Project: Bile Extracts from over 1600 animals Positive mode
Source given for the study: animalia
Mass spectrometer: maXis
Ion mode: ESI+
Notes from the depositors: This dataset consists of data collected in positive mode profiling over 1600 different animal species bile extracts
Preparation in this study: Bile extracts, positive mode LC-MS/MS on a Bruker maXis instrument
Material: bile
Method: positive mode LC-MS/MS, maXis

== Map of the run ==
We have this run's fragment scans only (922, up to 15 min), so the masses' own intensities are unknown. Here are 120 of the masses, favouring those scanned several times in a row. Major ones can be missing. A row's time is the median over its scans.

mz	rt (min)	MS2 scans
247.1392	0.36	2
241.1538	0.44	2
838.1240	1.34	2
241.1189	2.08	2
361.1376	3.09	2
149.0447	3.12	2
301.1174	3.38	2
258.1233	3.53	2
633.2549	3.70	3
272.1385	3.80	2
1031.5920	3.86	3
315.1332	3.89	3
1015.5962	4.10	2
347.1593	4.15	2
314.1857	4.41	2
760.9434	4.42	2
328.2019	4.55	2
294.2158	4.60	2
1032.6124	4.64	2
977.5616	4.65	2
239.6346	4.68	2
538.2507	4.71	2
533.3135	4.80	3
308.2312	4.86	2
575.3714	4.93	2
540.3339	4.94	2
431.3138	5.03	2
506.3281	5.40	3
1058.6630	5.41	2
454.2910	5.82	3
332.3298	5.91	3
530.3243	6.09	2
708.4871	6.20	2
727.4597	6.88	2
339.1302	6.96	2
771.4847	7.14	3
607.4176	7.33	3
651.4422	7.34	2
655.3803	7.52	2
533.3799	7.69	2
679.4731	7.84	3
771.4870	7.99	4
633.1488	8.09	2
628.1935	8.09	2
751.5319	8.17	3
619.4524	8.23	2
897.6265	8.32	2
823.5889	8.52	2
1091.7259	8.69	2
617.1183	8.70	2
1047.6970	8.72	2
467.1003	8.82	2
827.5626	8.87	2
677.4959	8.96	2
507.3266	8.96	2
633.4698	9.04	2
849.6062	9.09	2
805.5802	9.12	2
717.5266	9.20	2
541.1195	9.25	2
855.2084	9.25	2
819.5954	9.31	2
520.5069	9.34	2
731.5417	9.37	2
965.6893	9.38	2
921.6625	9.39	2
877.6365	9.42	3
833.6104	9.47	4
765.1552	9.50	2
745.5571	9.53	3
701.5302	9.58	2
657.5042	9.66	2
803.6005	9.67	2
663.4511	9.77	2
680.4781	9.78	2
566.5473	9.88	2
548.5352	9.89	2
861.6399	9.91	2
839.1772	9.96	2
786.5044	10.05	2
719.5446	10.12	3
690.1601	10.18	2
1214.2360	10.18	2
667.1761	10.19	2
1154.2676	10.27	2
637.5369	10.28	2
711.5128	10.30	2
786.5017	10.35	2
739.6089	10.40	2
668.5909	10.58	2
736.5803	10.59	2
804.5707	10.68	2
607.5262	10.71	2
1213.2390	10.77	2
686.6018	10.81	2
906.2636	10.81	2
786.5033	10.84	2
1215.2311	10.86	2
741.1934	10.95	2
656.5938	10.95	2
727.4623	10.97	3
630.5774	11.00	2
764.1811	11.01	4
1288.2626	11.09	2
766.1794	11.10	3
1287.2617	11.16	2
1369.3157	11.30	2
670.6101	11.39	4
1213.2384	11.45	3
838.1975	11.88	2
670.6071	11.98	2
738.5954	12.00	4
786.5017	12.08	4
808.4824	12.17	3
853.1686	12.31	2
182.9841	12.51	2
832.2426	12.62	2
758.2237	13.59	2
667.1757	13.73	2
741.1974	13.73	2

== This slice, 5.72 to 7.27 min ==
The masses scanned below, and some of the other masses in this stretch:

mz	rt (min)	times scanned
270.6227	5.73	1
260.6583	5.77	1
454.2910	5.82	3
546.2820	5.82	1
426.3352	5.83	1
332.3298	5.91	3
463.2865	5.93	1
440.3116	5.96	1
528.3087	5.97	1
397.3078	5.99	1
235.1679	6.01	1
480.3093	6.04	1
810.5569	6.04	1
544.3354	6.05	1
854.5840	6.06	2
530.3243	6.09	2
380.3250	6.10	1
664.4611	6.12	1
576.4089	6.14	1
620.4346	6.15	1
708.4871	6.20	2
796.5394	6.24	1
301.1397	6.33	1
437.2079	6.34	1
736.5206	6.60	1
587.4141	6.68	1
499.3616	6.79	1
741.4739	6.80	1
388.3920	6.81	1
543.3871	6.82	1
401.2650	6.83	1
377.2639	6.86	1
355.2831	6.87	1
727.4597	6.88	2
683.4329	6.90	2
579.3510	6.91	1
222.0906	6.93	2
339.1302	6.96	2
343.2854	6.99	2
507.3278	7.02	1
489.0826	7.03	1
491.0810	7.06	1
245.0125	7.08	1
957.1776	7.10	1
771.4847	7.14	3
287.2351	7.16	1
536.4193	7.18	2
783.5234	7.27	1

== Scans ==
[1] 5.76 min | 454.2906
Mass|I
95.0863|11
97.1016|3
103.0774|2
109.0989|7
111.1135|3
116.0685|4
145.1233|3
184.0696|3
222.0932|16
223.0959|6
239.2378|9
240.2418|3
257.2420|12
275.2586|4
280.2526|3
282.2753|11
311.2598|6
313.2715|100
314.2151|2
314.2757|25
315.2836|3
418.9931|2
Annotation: lysophosphatidylethanolamine; LPE 16:0; C21H44NO7P; [M+H]+.
Peak assignments:
- m/z 95.0863 C7H11+
- m/z 239.2378 C16H31O+
- m/z 275.2586 C16H35O3+ (C5H10NO4P lost)
- m/z 313.2715 C19H37O3+ (C2H8NO4P lost)

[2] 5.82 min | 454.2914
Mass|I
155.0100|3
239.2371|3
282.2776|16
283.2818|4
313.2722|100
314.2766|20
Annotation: lysophosphatidylethanolamine; LPE 16:0; C21H44NO7P; [M+H]+.
Peak assignments:
- m/z 282.2776 C18H36NO+ (C3H9O6P lost)
- m/z 313.2722 C19H37O3+ (C2H8NO4P lost)

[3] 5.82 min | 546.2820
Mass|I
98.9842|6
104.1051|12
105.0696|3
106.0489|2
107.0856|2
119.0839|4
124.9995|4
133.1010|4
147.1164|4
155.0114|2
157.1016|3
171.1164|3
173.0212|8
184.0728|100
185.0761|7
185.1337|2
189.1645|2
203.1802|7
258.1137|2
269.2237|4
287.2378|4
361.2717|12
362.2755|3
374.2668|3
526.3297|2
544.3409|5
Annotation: Ion C26H45NO9P+, likely [M+H]+ of C26H44NO9P; structure open. Likely class: Glycerophospholipids.
Peak assignments:
- m/z 98.9842 H4O4P+
- m/z 124.9995 C2H6O4P+
- m/z 173.0212 C3H10O6P+
- m/z 184.0728 C5H15NO4P+
- m/z 203.1802 C15H23+
- m/z 287.2378 C20H31O+
- m/z 361.2717 C23H37O3+ (C3H8NO6P lost)

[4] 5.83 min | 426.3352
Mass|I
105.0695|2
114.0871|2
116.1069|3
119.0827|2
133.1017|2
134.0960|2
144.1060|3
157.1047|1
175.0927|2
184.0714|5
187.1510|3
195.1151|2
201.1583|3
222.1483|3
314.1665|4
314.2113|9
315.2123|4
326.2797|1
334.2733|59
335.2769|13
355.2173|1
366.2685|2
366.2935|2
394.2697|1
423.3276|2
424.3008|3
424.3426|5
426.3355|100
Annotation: [M]+ of C28H44NO2; a weak lead is Methylbenzethonium, Cc1cc(OCCOCC[N+](C)(C)Cc2ccccc2)ccc1C(C)(C)CC(C)(C)C or something close to it. Likely class: Benzene and substituted derivatives.
Peak assignments:
- m/z 116.1069 C6H14NO+
- m/z 222.1483 C13H20NO2+
- m/z 314.2113 C20H28NO2+ (C8H16 lost)
- m/z 334.2733 C21H36NO2+ (C7H8 lost)
- m/z 426.3355 precursor

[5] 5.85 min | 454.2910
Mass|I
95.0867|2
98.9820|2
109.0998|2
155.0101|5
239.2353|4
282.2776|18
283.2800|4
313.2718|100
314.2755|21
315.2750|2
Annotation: Lipid: LPE 16:0 (C21H44NO7P, [M+H]+).
Peak assignments:
- m/z 155.0101 C3H8O5P+
- m/z 282.2776 C18H36NO+ (C3H9O6P lost)
- m/z 313.2718 C19H37O3+ (C2H8NO4P lost)

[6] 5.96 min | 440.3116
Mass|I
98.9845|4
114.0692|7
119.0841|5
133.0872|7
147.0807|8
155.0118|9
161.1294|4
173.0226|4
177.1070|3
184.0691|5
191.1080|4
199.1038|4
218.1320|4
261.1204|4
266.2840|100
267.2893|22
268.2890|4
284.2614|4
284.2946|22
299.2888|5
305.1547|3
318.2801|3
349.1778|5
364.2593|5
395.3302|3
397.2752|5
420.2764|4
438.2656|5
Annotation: Ion formula probably C21H47NO6P+.
Peak assignments:
- m/z 147.0807 C10H11O+
- m/z 266.2840 C18H36N+
- m/z 284.2946 C18H38NO+ (C3H9O5P lost)
- m/z 364.2593 C18H39NO4P+ (C3H8O2 lost)

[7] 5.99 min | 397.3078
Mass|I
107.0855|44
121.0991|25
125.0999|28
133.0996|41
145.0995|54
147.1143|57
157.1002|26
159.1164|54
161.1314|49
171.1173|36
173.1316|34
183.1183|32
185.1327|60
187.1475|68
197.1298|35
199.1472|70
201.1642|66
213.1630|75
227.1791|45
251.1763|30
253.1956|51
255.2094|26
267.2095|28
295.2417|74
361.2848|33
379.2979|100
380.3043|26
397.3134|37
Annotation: Composition C27H41O2+; not identified further. Likely class: Steroids and steroid derivatives.
Peak assignments:
- m/z 107.0855 C8H11+
- m/z 157.1002 C12H13+
- m/z 159.1164 C12H15+
- m/z 161.1314 C12H17+
- m/z 171.1173 C13H15+
- m/z 173.1316 C13H17+
- m/z 185.1327 C14H17+
- m/z 187.1475 C14H19+
- m/z 199.1472 C15H19+ (C12H22O2 lost)
- m/z 201.1642 C15H21+ (C12H20O2 lost)
- m/z 213.1630 C16H21+ (C11H20O2 lost)
- m/z 227.1791 C17H23+ (C10H18O2 lost)
- m/z 253.1956 C19H25+ (C8H16O2 lost)
- m/z 255.2094 C19H27+ (C8H14O2 lost)
- m/z 267.2095 C20H27+ (C7H14O2 lost)
- m/z 295.2417 C22H31+ (C5H10O2 lost)
- m/z 379.2979 C27H39O+ (H2O lost)
- m/z 380.3043 C27H40O+•
- m/z 397.3134 precursor

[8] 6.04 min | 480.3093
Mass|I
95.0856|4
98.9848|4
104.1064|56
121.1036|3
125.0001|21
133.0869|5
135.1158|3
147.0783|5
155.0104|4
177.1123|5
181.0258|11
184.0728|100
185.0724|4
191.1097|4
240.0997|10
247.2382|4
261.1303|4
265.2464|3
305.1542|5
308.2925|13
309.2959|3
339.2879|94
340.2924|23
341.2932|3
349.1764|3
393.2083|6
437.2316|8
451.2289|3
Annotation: Composition C23H47NO7P+; not identified further. Likely class: Glycerophospholipids.
Peak assignments:
- m/z 95.0856 C7H11+
- m/z 104.1064 C5H14NO+
- m/z 125.0001 C2H6O4P+
- m/z 177.1123 C8H17O4+
- m/z 181.0258 C5H10O5P+
- m/z 184.0728 C5H15NO4P+
- m/z 308.2925 C20H38NO+ (C3H9O6P lost)
- m/z 339.2879 C21H39O3+ (C2H8NO4P lost)

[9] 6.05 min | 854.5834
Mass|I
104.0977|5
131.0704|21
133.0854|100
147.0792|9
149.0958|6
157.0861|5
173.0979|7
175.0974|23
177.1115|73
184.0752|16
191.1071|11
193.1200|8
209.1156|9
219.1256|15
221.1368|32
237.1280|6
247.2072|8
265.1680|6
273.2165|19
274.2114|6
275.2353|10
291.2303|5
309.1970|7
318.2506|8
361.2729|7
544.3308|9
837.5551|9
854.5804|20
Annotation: Ion formula probably C43H84NO15+.
Peak assignments:
- m/z 131.0704 C6H11O3+
- m/z 133.0854 C6H13O3+
- m/z 147.0792 C10H11O+
- m/z 149.0958 C10H13O+
- m/z 157.0861 C8H13O3+
- m/z 177.1115 C8H17O4+
- m/z 184.0752 C12H10NO+
- m/z 191.1071 C12H15O2+
- m/z 209.1156 C12H17O3+
- m/z 219.1256 C13H17NO2+•
- m/z 221.1368 C10H21O5+
- m/z 237.1280 C17H17O+
- m/z 275.2353 C19H31O+
- m/z 291.2303 C19H31O2+
- m/z 361.2729 C23H37O3+
- m/z 544.3308 C24H50NO12+
- m/z 837.5551 C43H81O15+ (NH3 lost)
- m/z 854.5804 precursor
Possible structures for C43H80O15 [M+NH4]+ (probability):
- CCCCCCCCCc1ccc(OCCOCCOCCOCCOCCOCCOCCOCCOCCOCCOCCOCCOCCOCCO)cc1: 16%
- CCCCCC(C)(CC)c1ccc(OCCOCCOCCOCCOCCOCCOCCOCCOCCOCCOCCOCCOCCOCCO)cc1: 4%
- something else: 80%

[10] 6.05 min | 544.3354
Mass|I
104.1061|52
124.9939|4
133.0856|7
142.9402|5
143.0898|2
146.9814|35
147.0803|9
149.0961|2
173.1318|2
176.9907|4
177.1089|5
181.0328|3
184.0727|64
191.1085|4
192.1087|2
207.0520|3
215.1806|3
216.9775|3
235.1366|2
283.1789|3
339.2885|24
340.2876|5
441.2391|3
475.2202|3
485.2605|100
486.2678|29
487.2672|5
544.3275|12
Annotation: Ion C26H52NNaO7P+, likely [M+Na]+ of C26H52NO7P; structure open. Likely class: Glycerophospholipids.
Peak assignments:
- m/z 104.1061 C5H14NO+
- m/z 146.9814 C2H5NaO4P+
- m/z 147.0803 C10H11O+
- m/z 176.9907 C3H7NaO5P+
- m/z 485.2605 C23H43NaO7P+ (C3H9N lost)

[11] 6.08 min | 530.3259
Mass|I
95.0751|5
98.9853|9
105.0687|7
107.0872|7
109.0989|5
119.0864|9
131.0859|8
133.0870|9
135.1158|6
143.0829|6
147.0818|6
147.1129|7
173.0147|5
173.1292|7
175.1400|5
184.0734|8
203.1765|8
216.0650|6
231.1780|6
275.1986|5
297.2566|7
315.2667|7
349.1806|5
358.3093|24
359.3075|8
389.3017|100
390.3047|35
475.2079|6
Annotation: Composition C27H49NO7P+; not identified further. Likely class: Glycerophospholipids.
Peak assignments:
- m/z 105.0687 C8H9+
- m/z 119.0864 C9H11+
- m/z 131.0859 C10H11+
- m/z 135.1158 C10H15+
- m/z 184.0734 C5H15NO4P+
- m/z 216.0650 C12H10NO3+
- m/z 275.1986 C18H27O2+
- m/z 297.2566 C22H33+
- m/z 315.2667 C22H35O+
- m/z 358.3093 C24H40NO+ (C3H9O6P lost)
- m/z 389.3017 C25H41O3+ (C2H8NO4P lost)

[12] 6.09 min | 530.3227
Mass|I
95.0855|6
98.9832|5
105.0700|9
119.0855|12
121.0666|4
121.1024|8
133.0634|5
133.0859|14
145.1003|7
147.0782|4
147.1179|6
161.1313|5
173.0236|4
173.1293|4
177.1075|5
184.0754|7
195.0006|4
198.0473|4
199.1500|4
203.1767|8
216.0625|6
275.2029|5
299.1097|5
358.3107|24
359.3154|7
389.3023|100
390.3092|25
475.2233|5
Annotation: Composition C27H49NO7P+; not identified further. Likely class: Glycerophospholipids.
Peak assignments:
- m/z 95.0855 C7H11+
- m/z 98.9832 H4O4P+
- m/z 105.0700 C8H9+
- m/z 119.0855 C9H11+
- m/z 133.0634 C9H9O+
- m/z 145.1003 C11H13+
- m/z 161.1313 C12H17+
- m/z 184.0754 C12H10NO+
- m/z 216.0625 C5H15NO6P+
- m/z 358.3107 C24H40NO+ (C3H9O6P lost)
- m/z 389.3023 C25H41O3+ (C2H8NO4P lost)
- m/z 390.3092 C25H42O3+•

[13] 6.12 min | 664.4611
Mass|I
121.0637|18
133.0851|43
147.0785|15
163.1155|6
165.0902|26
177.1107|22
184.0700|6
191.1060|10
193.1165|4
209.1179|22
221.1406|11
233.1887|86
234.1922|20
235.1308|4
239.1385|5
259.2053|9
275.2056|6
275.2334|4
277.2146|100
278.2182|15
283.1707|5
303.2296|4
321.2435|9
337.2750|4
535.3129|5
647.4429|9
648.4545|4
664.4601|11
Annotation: Ion C34H66NO11+, likely [M+NH4]+ of C34H62O11; structure open.
Peak assignments:
- m/z 121.0637 C8H9O+
- m/z 133.0851 C6H13O3+
- m/z 165.0902 C10H13O2+
- m/z 177.1107 C8H17O4+
- m/z 191.1060 C12H15O2+
- m/z 209.1179 C12H17O3+
- m/z 221.1406 C13H19NO2+•
- m/z 233.1887 C16H25O+
- m/z 259.2053 C18H27O+
- m/z 277.2146 C18H29O2+
- m/z 321.2435 C20H33O3+
- m/z 535.3129 C26H47O11+ (C8H19N lost)
- m/z 664.4601 precursor
Possible structures for C34H62O11 [M+NH4]+ (probability):
- Oxtoxynol-10, CC(C)(C)CC(C)(C)c1ccc(OCCOCCOCCOCCOCCOCCOCCOCCOCCOCCO)cc1: 47%
- CCCCCCCCc1ccc(OCCOCCOCCOCCOCCOCCOCCOCCOCCOCCO)cc1: 9%
- CCCCCC(C)(C)c1ccc(OCCOCCOCCOCCOCCOCCOCCOCCOCCOCCO)cc1: 3%
- something else: 41%

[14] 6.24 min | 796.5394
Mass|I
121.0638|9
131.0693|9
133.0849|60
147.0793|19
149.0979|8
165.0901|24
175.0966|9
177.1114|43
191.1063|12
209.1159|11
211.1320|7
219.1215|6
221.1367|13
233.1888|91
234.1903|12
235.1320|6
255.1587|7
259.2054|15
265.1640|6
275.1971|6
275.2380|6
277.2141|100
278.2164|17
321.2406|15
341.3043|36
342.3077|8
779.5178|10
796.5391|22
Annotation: Ion C40H78NO14+, likely [M+NH4]+ of C40H74O14; structure open.
Peak assignments:
- m/z 121.0638 C8H9O+
- m/z 131.0693 C6H11O3+
- m/z 133.0849 C6H13O3+
- m/z 147.0793 C10H11O+
- m/z 165.0901 C10H13O2+
- m/z 175.0966 C8H15O4+
- m/z 177.1114 C8H17O4+
- m/z 191.1063 C12H15O2+
- m/z 209.1159 C12H17O3+
- m/z 211.1320 C12H19O3+
- m/z 219.1215 C10H19O5+
- m/z 221.1367 C10H21O5+
- m/z 233.1888 C16H25O+
- m/z 235.1320 C14H19O3+
- m/z 255.1587 C14H23O4+
- m/z 259.2054 C18H27O+
- m/z 265.1640 C12H25O6+
- m/z 275.2380 C19H31O+
- m/z 277.2141 C18H29O2+
- m/z 321.2406 C20H33O3+
- m/z 341.3043 C21H41O3+
- m/z 779.5178 C40H75O14+ (NH3 lost)
- m/z 796.5391 precursor
Possible structures for C40H74O14 [M+NH4]+ (probability):
- Triton X-100.13, CC(C)(C)CC(C)(C)c1ccc(OCCOCCOCCOCCOCCOCCOCCOCCOCCOCCOCCOCCOCCO)cc1: 46%
- CCCCCCCCc1ccc(OCCOCCOCCOCCOCCOCCOCCOCCOCCOCCOCCOCCOCCO)cc1: 13%
- something else: 41%

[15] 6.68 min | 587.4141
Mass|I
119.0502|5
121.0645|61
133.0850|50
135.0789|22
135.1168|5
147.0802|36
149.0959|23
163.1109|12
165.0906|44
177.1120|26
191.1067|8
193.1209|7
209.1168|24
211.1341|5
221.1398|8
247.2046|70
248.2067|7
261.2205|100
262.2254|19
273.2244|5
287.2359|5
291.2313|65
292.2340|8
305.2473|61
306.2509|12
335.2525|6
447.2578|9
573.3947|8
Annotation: Ion C32H59O9+; neutral C32H58O9, RDBE 4; structure open.
Peak assignments:
- m/z 121.0645 C8H9O+
- m/z 135.1168 C10H15+
- m/z 147.0802 C10H11O+
- m/z 149.0959 C10H13O+
- m/z 163.1109 C11H15O+
- m/z 165.0906 C10H13O2+
- m/z 191.1067 C12H15O2+
- m/z 193.1209 C12H17O2+
- m/z 209.1168 C12H17O3+
- m/z 247.2046 C17H27O+
- m/z 261.2205 C18H29O+
- m/z 287.2359 C20H31O+
- m/z 291.2313 C19H31O2+
- m/z 305.2473 C20H33O2+
- m/z 447.2578 C22H39O9+ (C10H20 lost)
- m/z 573.3947 C31H57O9+ (CH2 lost)

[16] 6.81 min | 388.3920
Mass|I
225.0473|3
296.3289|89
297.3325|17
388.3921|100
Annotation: [M]+ of C27H50N; a weak lead is N-Benzyldimethylstearyl ammonium, CCCCCCCCCCCCCCCCCC[N+](C)(C)Cc1ccccc1 or something close to it. Likely class: Benzene and substituted derivatives.
Peak assignments:
- m/z 296.3289 C20H42N+ (C7H8 lost)
- m/z 388.3921 precursor

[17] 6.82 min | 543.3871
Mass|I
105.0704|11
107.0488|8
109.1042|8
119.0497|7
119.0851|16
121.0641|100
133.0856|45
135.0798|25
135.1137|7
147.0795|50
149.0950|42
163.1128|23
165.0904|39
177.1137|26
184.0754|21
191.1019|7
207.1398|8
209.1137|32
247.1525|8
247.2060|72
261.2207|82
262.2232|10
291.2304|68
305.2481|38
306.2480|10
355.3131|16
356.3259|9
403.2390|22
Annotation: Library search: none. No formula scored well. Fragments with one fitting formula: 119.0851 C9H11+, 105.0704 C8H9+.

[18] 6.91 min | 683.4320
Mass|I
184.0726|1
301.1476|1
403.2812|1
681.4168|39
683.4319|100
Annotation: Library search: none. Tentative formulas, best first: C37H63O11+, score 0.11.

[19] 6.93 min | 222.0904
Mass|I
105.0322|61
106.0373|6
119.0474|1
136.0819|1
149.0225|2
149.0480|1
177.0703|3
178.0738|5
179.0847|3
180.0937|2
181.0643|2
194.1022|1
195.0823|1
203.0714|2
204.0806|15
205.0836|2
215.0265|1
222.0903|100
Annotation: Ion C15H12NO+, likely [M+H]+ of C15H11NO; structure open.
Peak assignments:
- m/z 105.0322 C7H5O+ (C8H7N lost)
- m/z 177.0703 C14H9+ (CH3NO lost)
- m/z 179.0847 C14H11+ (HNCO lost)
- m/z 204.0806 C15H10N+ (H2O lost)
- m/z 222.0903 precursor
Possible structures for C15H11NO [M+H]+ (probability):
- 2,5-Diphenyloxazole, c1ccc(-c2cnc(-c3ccccc3)o2)cc1: 29%
- 3-phenylisochromen-1-imine, N=c1oc(-c2ccccc2)cc2ccccc12: 7%
- 3-oxo-2,3-diphenylpropanenitrile, N#CC(C(=O)c1ccccc1)c1ccccc1: 7%
- something else: 57%

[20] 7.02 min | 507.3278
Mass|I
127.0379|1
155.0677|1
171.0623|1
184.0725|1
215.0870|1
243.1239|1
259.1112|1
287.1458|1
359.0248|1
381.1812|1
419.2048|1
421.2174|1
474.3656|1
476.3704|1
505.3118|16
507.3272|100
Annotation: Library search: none. Tentative formulas, best first: C27H48NaO7+, score 0.16.

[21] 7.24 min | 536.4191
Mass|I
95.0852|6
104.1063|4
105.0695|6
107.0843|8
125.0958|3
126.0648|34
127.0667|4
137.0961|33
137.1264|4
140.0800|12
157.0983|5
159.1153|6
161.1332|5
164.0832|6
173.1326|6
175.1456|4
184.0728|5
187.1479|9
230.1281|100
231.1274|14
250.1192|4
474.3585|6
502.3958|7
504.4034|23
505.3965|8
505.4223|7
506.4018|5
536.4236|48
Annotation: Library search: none. No formula scored well. Fragments with one fitting formula: 173.1326 C13H17+, 105.0695 C8H9+, 95.0852 C7H11+.

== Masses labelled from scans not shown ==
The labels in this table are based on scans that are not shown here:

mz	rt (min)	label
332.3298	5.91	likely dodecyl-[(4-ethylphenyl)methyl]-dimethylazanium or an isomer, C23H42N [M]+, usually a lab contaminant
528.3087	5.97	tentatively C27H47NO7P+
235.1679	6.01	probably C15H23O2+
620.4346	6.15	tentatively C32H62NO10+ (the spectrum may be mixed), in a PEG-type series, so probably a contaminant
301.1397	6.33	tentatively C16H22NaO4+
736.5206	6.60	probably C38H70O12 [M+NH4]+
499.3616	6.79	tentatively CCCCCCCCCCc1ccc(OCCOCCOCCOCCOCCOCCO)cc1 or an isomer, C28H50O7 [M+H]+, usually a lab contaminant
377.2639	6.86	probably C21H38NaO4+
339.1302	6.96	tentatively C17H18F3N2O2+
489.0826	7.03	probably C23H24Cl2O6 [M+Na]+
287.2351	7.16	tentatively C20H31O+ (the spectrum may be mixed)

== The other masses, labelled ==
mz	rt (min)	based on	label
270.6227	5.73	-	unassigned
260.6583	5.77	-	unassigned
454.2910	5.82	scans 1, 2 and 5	LPE 16:0, C21H44NO7P [M+H]+
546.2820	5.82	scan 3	probably C26H44NO9P [M+H]+
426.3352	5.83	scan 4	tentatively Methylbenzethonium or an isomer, C28H44NO2 [M]+
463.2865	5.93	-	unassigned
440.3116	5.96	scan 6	tentatively C21H47NO6P+
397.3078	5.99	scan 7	C27H41O2+
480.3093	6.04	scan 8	C23H47NO7P+
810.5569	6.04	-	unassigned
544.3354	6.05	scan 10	probably C26H52NO7P [M+Na]+
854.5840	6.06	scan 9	tentatively C43H84NO15+
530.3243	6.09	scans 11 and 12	C27H49NO7P+
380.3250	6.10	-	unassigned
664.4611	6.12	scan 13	probably C34H62O11 [M+NH4]+, in a PEG-type series, so probably a contaminant
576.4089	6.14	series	probably an ethoxylated polymer, one of a series 44.026 Da apart in neutral mass
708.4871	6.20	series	probably an ethoxylated polymer, one of a series 44.026 Da apart in neutral mass
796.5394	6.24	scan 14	probably C40H74O14 [M+NH4]+
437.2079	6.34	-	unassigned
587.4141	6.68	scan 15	C32H59O9+
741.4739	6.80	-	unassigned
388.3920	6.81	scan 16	tentatively N-Benzyldimethylstearyl ammonium or an isomer, C27H50N [M]+, usually a lab contaminant
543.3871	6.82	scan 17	unassigned
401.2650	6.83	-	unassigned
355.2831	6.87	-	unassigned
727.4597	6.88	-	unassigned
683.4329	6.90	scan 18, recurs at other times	unassigned (perhaps background, or a peak's tail)
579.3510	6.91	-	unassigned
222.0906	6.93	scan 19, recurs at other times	probably C15H11NO [M+H]+ (perhaps background, or a peak's tail)
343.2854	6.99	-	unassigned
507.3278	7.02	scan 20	unassigned
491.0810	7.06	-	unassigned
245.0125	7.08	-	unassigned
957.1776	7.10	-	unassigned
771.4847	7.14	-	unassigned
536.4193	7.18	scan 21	unassigned
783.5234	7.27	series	probably an ethoxylated polymer, one of a series 44.026 Da apart in neutral mass